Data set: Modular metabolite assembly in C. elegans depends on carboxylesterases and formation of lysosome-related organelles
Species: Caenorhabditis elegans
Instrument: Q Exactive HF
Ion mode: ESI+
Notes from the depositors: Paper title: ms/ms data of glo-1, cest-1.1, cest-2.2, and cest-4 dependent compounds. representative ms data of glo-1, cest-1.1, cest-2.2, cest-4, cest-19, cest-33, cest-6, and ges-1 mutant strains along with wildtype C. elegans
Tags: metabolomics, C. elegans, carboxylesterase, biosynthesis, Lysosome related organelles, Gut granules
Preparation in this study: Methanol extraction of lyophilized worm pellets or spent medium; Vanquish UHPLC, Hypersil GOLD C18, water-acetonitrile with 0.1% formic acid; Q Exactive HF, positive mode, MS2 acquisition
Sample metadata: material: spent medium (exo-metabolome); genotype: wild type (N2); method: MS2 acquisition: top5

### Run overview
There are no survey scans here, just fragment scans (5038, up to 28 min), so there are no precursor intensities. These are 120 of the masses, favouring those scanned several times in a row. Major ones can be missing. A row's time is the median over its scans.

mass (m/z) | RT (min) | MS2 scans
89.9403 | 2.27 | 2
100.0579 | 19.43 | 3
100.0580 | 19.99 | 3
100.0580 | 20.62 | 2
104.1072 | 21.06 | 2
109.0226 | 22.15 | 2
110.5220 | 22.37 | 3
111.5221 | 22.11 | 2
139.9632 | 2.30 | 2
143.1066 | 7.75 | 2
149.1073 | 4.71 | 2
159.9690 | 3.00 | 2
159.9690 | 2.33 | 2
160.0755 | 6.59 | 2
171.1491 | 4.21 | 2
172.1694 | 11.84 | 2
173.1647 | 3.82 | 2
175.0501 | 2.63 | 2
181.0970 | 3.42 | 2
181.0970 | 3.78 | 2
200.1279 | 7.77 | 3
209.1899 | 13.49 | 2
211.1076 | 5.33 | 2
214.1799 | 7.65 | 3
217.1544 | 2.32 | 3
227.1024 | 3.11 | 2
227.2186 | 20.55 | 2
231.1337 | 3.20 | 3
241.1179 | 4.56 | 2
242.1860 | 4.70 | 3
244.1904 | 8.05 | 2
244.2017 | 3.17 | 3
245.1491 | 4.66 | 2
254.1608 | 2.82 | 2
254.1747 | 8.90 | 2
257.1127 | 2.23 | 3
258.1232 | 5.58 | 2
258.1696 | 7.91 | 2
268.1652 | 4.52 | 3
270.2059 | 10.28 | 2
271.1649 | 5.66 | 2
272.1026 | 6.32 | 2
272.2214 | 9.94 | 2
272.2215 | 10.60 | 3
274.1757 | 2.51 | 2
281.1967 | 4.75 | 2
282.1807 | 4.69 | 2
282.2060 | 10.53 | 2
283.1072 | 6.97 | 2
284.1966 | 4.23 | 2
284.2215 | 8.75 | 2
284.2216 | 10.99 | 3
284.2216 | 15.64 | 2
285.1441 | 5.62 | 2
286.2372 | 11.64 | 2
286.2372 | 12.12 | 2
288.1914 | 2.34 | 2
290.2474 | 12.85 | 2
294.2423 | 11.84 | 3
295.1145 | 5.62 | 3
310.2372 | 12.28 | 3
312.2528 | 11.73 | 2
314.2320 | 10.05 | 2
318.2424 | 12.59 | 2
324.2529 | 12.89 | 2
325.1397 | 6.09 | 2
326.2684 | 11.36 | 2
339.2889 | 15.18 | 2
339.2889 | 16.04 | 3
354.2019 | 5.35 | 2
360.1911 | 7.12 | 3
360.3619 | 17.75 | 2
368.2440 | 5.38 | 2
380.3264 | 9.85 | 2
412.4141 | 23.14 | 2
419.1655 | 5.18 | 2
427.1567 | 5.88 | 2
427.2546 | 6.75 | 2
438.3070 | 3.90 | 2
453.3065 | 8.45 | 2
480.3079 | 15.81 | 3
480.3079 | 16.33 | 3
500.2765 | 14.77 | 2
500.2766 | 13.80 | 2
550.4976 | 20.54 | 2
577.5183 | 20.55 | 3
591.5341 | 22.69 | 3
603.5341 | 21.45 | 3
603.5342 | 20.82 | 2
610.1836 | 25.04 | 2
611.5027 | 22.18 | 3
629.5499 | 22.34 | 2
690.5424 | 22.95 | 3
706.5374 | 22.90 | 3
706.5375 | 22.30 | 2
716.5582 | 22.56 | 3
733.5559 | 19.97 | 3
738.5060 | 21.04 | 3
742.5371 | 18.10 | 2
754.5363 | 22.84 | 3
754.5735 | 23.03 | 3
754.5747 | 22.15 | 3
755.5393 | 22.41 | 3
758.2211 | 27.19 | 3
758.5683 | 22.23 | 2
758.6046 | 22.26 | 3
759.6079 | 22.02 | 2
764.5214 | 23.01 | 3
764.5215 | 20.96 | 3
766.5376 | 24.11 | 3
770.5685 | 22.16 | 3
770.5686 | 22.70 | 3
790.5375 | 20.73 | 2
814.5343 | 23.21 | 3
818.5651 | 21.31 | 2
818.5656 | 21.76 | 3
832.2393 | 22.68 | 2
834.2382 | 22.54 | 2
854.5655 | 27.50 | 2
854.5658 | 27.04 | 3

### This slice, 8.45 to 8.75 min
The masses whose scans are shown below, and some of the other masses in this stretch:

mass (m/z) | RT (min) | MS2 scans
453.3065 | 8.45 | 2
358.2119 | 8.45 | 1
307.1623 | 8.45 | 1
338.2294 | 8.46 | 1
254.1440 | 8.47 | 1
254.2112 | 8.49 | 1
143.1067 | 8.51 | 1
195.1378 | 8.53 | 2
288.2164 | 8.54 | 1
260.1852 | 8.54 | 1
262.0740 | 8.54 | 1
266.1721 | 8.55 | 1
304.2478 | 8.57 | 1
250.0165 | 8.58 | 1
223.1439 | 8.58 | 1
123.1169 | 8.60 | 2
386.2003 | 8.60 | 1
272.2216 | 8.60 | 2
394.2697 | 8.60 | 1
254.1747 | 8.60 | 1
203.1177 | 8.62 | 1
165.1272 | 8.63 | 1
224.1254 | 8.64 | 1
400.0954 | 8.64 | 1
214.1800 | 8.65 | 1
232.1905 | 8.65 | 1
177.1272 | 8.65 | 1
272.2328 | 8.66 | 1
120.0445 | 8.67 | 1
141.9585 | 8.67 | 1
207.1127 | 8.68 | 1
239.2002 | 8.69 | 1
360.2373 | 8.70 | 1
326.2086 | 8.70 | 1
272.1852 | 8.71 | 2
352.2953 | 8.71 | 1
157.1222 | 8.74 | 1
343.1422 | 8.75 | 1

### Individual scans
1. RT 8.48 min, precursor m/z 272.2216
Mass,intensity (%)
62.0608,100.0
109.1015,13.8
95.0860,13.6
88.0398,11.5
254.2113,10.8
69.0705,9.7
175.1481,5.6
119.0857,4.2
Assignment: Likely formula C15H29NO3 ([M+H]+, ion C15H30NO3+). Estimated probability 0.84.
Chance of each structure for C15H29NO3 [M+H]+: CC(=O)CCCCCCCCCCC(=O)NCCO (in silico), p=14%; none of these, p=86%
Peak assignments: 254.2113 = C15H28NO2+ loss of H2O; 175.1481 = C13H19+; 119.0857 = C9H11+; 109.1015 = C8H13+ loss of C7H17NO3; 95.0860 = C7H11+ loss of C8H19NO3; 88.0398 = C3H6NO2+ loss of C12H24O; 69.0705 = C5H9+; 62.0608 = C2H8NO+

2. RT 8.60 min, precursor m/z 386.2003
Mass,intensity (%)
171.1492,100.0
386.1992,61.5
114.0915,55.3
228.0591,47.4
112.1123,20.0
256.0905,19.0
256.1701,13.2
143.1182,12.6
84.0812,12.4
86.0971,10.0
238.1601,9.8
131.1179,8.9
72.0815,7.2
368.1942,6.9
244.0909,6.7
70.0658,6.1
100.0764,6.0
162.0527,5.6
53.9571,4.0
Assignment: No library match. Candidate ion formulas, none certain: C20H28N5OS+, score 0.82. The first would be C20H27N5OS as [M+H]+. Assuming C20H28N5OS+: peaks explained: 256.1701 C17H22NO+, 256.0905 C14H14N3S+, 244.0909 C13H14N3S+, 238.1601 C17H20N+, 228.0591 C12H10N3S+, 171.1492 C9H19N2O+, 143.1182 C7H15N2O+, 131.1179 C6H15N2O+, 114.0915 C6H12NO+, 112.1123 C7H14N+, 100.0764 C5H10NO+, 86.0971 C5H12N+, 84.0812 C5H10N+, 72.0815 C4H10N+, 70.0658 C4H8N+.

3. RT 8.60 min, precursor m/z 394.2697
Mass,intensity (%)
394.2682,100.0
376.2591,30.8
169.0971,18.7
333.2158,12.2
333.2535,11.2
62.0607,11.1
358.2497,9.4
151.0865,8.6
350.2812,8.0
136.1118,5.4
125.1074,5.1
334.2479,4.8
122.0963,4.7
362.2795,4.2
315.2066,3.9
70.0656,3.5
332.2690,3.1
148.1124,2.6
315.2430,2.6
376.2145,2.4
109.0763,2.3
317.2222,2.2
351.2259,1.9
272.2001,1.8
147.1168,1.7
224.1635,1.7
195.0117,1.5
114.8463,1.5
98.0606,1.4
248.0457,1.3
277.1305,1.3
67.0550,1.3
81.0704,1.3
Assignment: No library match. No confident formula. Mass differences fit 2 H2O to 358.2497, CO2 to 350.2812. Fragments with one fitting formula: 151.0865 C8H11N2O+, 148.1124 C10H14N+, 147.1168 C11H15+, 125.1074 C7H13N2+, 122.0963 C8H12N+, 109.0763 C6H9N2+, 70.0656 C4H8N+, 62.0607 C2H8NO+.

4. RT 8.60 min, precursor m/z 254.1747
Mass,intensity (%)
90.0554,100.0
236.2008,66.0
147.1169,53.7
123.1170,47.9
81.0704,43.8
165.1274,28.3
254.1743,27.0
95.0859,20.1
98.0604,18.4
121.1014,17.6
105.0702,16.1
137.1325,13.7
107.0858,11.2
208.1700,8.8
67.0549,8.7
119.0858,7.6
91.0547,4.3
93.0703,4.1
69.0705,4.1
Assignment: The ion is C14H24NO3+. Estimated probability 0.99.
Peak assignments: 254.1743 = C14H24NO3+ precursor; 208.1700 = C13H22NO+ loss of CH2O2; 165.1274 = C11H17O+ loss of C3H7NO2; 147.1169 = C11H15+ loss of C3H9NO3; 137.1325 = C10H17+ loss of C4H7NO3; 123.1170 = C9H15+ loss of C5H9NO3; 121.1014 = C9H13+ loss of C5H11NO3; 119.0858 = C9H11+ loss of C5H13NO3; 107.0858 = C8H11+ loss of C6H13NO3; 105.0702 = C8H9+ loss of C6H15NO3; 98.0604 = C5H8NO+ loss of C9H16O2; 95.0859 = C7H11+ loss of C7H13NO3; 93.0703 = C7H9+ loss of C7H15NO3; 91.0547 = C7H7+ loss of C7H17NO3; 90.0554 = C3H8NO2+ loss of C11H16O; 81.0704 = C6H9+ loss of C8H15NO3; 69.0705 = C5H9+ loss of C9H15NO3; 67.0549 = C5H7+ loss of C9H17NO3

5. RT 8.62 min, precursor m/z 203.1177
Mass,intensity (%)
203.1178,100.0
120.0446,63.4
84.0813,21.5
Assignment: The ion is C12H15N2O+. Estimated probability 0.99.
Peak assignments: 203.1178 = C12H15N2O+ precursor; 120.0446 = C7H6NO+ loss of C5H9N; 84.0813 = C5H10N+ loss of C7H5NO

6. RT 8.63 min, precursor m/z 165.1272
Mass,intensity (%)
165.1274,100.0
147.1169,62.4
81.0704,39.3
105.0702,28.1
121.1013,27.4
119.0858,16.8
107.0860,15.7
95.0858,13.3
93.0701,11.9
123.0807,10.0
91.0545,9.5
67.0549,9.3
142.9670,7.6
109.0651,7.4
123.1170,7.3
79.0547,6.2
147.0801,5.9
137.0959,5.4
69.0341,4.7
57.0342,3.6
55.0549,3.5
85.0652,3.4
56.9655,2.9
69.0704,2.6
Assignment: The ion is C11H17O+. Estimated probability 1.00. Likely class: Organooxygen compounds.
Peak assignments: 165.1274 = C11H17O+ precursor; 147.1169 = C11H15+ loss of H2O; 137.0959 = C9H13O+ loss of C2H4; 123.1170 = C9H15+ loss of C2H2O; 123.0807 = C8H11O+ loss of C3H6; 121.1013 = C9H13+ loss of C2H4O; 119.0858 = C9H11+ loss of C2H6O; 109.0651 = C7H9O+ loss of C4H8; 107.0860 = C8H11+ loss of C3H6O; 105.0702 = C8H9+ loss of C3H8O; 95.0858 = C7H11+ loss of C4H6O; 93.0701 = C7H9+ loss of C4H8O; 91.0545 = C7H7+ loss of C4H10O; 85.0652 = C5H9O+ loss of C6H8; 81.0704 = C6H9+ loss of C5H8O; 79.0547 = C6H7+ loss of C5H10O; 69.0704 = C5H9+ loss of C6H8O; 69.0341 = C4H5O+ loss of C7H12; 67.0549 = C5H7+ loss of C6H10O; 57.0342 = C3H5O+ loss of C8H12; 55.0549 = C4H7+ loss of C7H10O

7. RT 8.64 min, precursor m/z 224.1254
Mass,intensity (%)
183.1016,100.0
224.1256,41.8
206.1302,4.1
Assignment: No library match. Candidate ion formulas, none certain: C10H19NNaO3+, score 0.10.

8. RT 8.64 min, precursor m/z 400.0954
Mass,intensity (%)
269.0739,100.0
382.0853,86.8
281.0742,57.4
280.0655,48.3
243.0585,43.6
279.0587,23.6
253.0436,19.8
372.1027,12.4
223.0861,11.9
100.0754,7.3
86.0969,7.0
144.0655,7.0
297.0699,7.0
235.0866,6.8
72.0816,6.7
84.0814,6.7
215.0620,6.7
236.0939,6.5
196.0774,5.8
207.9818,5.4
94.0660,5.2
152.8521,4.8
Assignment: Ion formula probably C19H18N3O5S+. Estimated probability 0.60.
Peak assignments: 372.1027 = C18H18N3O4S+ loss of CO; 297.0699 = C16H13N2O2S+ loss of C3H5NO3; 281.0742 = C16H13N2OS+ loss of C3H5NO4; 280.0655 = C13H14NO4S+ loss of C6H4N2O; 279.0587 = C16H11N2OS+ loss of C3H7NO4; 253.0436 = C14H9N2OS+ loss of C5H9NO4; 243.0585 = C13H11N2OS+ loss of C6H7NO4; 235.0866 = C15H11N2O+ loss of C4H7NO4S; 144.0655 = C6H10NO3+; 100.0754 = C5H10NO+; 94.0660 = C6H8N+; 84.0814 = C5H10N+; 72.0816 = C4H10N+

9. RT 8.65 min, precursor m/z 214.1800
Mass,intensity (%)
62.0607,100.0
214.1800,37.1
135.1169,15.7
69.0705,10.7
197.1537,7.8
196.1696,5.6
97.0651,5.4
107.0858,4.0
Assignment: The ion is C12H24NO2+. Estimated probability 1.00. Likely class: Organonitrogen compounds.
Peak assignments: 214.1800 = C12H24NO2+ precursor; 197.1537 = C12H21O2+ loss of NH3; 196.1696 = C12H22NO+ loss of H2O; 135.1169 = C10H15+; 107.0858 = C8H11+; 97.0651 = C6H9O+ loss of C6H15NO; 69.0705 = C5H9+ loss of C7H15NO2; 62.0607 = C2H8NO+ loss of C10H16O

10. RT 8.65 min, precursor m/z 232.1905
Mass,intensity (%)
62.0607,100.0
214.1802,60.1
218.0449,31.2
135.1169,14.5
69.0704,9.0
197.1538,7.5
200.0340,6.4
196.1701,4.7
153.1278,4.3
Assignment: Likely formula C12H25NO3 ([M+H]+, ion C12H26NO3+). Estimated probability 0.97. Likely class: Organonitrogen compounds.
Chance of each structure for C12H25NO3 [M+H]+: CCCCCCCC(O)CC(=O)NCCO (in silico), p=17%; none of these, p=83%
Peak assignments: 214.1802 = C12H24NO2+ loss of H2O; 197.1538 = C12H21O2+ loss of H2O + NH3; 196.1701 = C12H22NO+ loss of 2 H2O; 153.1278 = C10H17O+; 135.1169 = C10H15+; 69.0704 = C5H9+ loss of C7H17NO3; 62.0607 = C2H8NO+ loss of C10H18O2

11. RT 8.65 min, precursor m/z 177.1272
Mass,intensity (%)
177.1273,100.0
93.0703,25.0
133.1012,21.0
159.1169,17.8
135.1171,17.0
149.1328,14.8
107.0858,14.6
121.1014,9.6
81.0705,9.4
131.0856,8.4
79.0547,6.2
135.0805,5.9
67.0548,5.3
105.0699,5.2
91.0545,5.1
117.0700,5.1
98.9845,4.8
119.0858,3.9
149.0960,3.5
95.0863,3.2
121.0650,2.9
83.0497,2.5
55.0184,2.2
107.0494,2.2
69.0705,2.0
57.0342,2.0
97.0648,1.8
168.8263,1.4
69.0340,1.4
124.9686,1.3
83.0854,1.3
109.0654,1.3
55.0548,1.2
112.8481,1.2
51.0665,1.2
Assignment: The ion is C12H17O+. Estimated probability 1.00.
Peak assignments: 177.1273 = C12H17O+ precursor; 159.1169 = C12H15+ loss of H2O; 149.1328 = C11H17+ loss of CO; 149.0960 = C10H13O+ loss of C2H4; 135.1171 = C10H15+ loss of C2H2O; 135.0805 = C9H11O+ loss of C3H6; 133.1012 = C10H13+ loss of C2H4O; 131.0856 = C10H11+ loss of C2H6O; 121.1014 = C9H13+ loss of C3H4O; 121.0650 = C8H9O+ loss of C4H8; 119.0858 = C9H11+ loss of C3H6O; 117.0700 = C9H9+ loss of C3H8O; 109.0654 = C7H9O+ loss of C5H8; 107.0858 = C8H11+ loss of C4H6O; 107.0494 = C7H7O+ loss of C5H10; 105.0699 = C8H9+ loss of C4H8O; 97.0648 = C6H9O+ loss of C6H8; 95.0863 = C7H11+ loss of C5H6O; 93.0703 = C7H9+ loss of C5H8O; 91.0545 = C7H7+ loss of C5H10O; 83.0854 = C6H11+ loss of C6H6O; 83.0497 = C5H7O+ loss of C7H10; 81.0705 = C6H9+ loss of C6H8O; 79.0547 = C6H7+ loss of C6H10O; 69.0705 = C5H9+ loss of C7H8O; 69.0340 = C4H5O+ loss of C8H12; 67.0548 = C5H7+ loss of C7H10O; 57.0342 = C3H5O+ loss of C9H12; 55.0548 = C4H7+ loss of C8H10O; 55.0184 = C3H3O+ loss of C9H14

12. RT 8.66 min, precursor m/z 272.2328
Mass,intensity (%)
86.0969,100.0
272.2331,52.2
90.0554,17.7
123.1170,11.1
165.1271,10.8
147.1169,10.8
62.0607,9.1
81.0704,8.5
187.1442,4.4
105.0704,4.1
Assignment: Formula only (level 4): C14H29N3O2, [M+H]+.
Peak assignments: 272.2331 = C14H30N3O2+ precursor; 187.1442 = C9H19N2O2+ loss of C5H11N; 165.1271 = C11H17O+; 147.1169 = C11H15+; 123.1170 = C9H15+ loss of C5H15N3O2; 105.0704 = C8H9+; 90.0554 = C3H8NO2+ loss of C11H22N2; 86.0969 = C5H12N+ loss of C9H18N2O2; 81.0704 = C6H9+ loss of C8H21N3O2; 62.0607 = C2H8NO+

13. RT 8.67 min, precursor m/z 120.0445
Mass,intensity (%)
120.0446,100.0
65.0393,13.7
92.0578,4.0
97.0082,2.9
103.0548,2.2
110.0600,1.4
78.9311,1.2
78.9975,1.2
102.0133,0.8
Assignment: The ion is C7H6NO+. Estimated probability 1.00.
Peak assignments: 120.0446 = C7H6NO+ precursor; 65.0393 = C5H5+ loss of C2HNO

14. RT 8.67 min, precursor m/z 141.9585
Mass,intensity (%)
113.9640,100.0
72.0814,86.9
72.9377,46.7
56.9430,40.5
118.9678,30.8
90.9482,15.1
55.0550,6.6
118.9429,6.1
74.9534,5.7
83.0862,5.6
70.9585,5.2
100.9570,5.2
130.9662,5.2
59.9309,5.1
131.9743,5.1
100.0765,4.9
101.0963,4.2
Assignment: Likely inorganic or metal-containing ion. Estimated probability 0.80.

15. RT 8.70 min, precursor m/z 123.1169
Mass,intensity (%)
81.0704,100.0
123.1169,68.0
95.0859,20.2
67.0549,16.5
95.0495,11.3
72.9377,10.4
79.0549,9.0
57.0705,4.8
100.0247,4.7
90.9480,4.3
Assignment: The ion is C9H15+. Estimated probability 1.00.
Peak assignments: 123.1169 = C9H15+ precursor; 95.0859 = C7H11+ loss of C2H4; 81.0704 = C6H9+ loss of C3H6; 79.0549 = C6H7+ loss of C3H8; 67.0549 = C5H7+ loss of C4H8; 57.0705 = C4H9+ loss of C5H6

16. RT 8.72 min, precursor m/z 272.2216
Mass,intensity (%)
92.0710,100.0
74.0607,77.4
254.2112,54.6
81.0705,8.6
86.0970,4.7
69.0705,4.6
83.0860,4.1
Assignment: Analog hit: 3-hydroxylauroyl homoserine | CCCCCCCCCC(O)CC(=O)NC(CCO)C(=O)O | [M+H-H2O]+ | delta -27.9949 | -CO. That gives C15H30NO3+. The link is tentative.
Peak assignments: 254.2112 = C15H28NO2+ loss of H2O; 92.0710 = C3H10NO2+ loss of C12H20O; 83.0860 = C6H11+ loss of C9H19NO3; 81.0705 = C6H9+ loss of C9H21NO3; 74.0607 = C3H8NO+ loss of C12H22O2; 69.0705 = C5H9+

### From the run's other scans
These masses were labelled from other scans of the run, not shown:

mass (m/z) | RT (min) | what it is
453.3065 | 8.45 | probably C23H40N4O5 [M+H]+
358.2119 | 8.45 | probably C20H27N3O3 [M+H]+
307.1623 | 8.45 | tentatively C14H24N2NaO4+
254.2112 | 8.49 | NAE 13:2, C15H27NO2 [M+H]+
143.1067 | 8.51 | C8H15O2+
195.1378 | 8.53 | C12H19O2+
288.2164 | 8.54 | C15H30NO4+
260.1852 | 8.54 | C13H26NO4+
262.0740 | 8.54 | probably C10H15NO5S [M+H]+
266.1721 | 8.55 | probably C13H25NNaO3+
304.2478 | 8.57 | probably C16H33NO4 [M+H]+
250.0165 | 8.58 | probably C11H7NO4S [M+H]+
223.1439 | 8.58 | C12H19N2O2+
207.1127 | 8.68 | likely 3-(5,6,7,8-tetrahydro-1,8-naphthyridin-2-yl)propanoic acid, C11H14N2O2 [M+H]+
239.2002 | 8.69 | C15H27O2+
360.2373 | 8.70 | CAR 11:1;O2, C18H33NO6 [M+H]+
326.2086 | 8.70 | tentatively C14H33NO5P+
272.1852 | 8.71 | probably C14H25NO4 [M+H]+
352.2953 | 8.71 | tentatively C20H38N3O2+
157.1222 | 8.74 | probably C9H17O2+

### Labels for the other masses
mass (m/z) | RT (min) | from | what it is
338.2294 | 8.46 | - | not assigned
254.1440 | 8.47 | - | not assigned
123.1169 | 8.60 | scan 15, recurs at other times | C9H15+ (perhaps background, or a peak's tail)
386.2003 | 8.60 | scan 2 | not assigned
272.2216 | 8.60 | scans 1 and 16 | probably C15H29NO3 [M+H]+
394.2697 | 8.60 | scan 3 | not assigned
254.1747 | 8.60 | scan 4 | C14H24NO3+
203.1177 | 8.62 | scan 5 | C12H15N2O+
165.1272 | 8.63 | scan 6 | C11H17O+
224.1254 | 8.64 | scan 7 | not assigned
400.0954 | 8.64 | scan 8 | tentatively C19H18N3O5S+
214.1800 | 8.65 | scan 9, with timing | probably [M+H-H2O]+ of the molecule that gives 232.1905 (C12H25NO3)
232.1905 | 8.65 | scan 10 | probably C12H25NO3 [M+H]+
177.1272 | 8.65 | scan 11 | C12H17O+
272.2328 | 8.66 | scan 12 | probably C14H29N3O2 [M+H]+
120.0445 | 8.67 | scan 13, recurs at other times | C7H6NO+ (perhaps background, or a peak's tail)
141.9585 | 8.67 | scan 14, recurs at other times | probably an inorganic or metal-containing ion (perhaps background, or a peak's tail)
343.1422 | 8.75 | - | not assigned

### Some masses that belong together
- At 8.65 min, 2 masses probably come from one molecule, C12H25NO3: 232.1905 [M+H]+ and 214.1800 [M+H-H2O]+.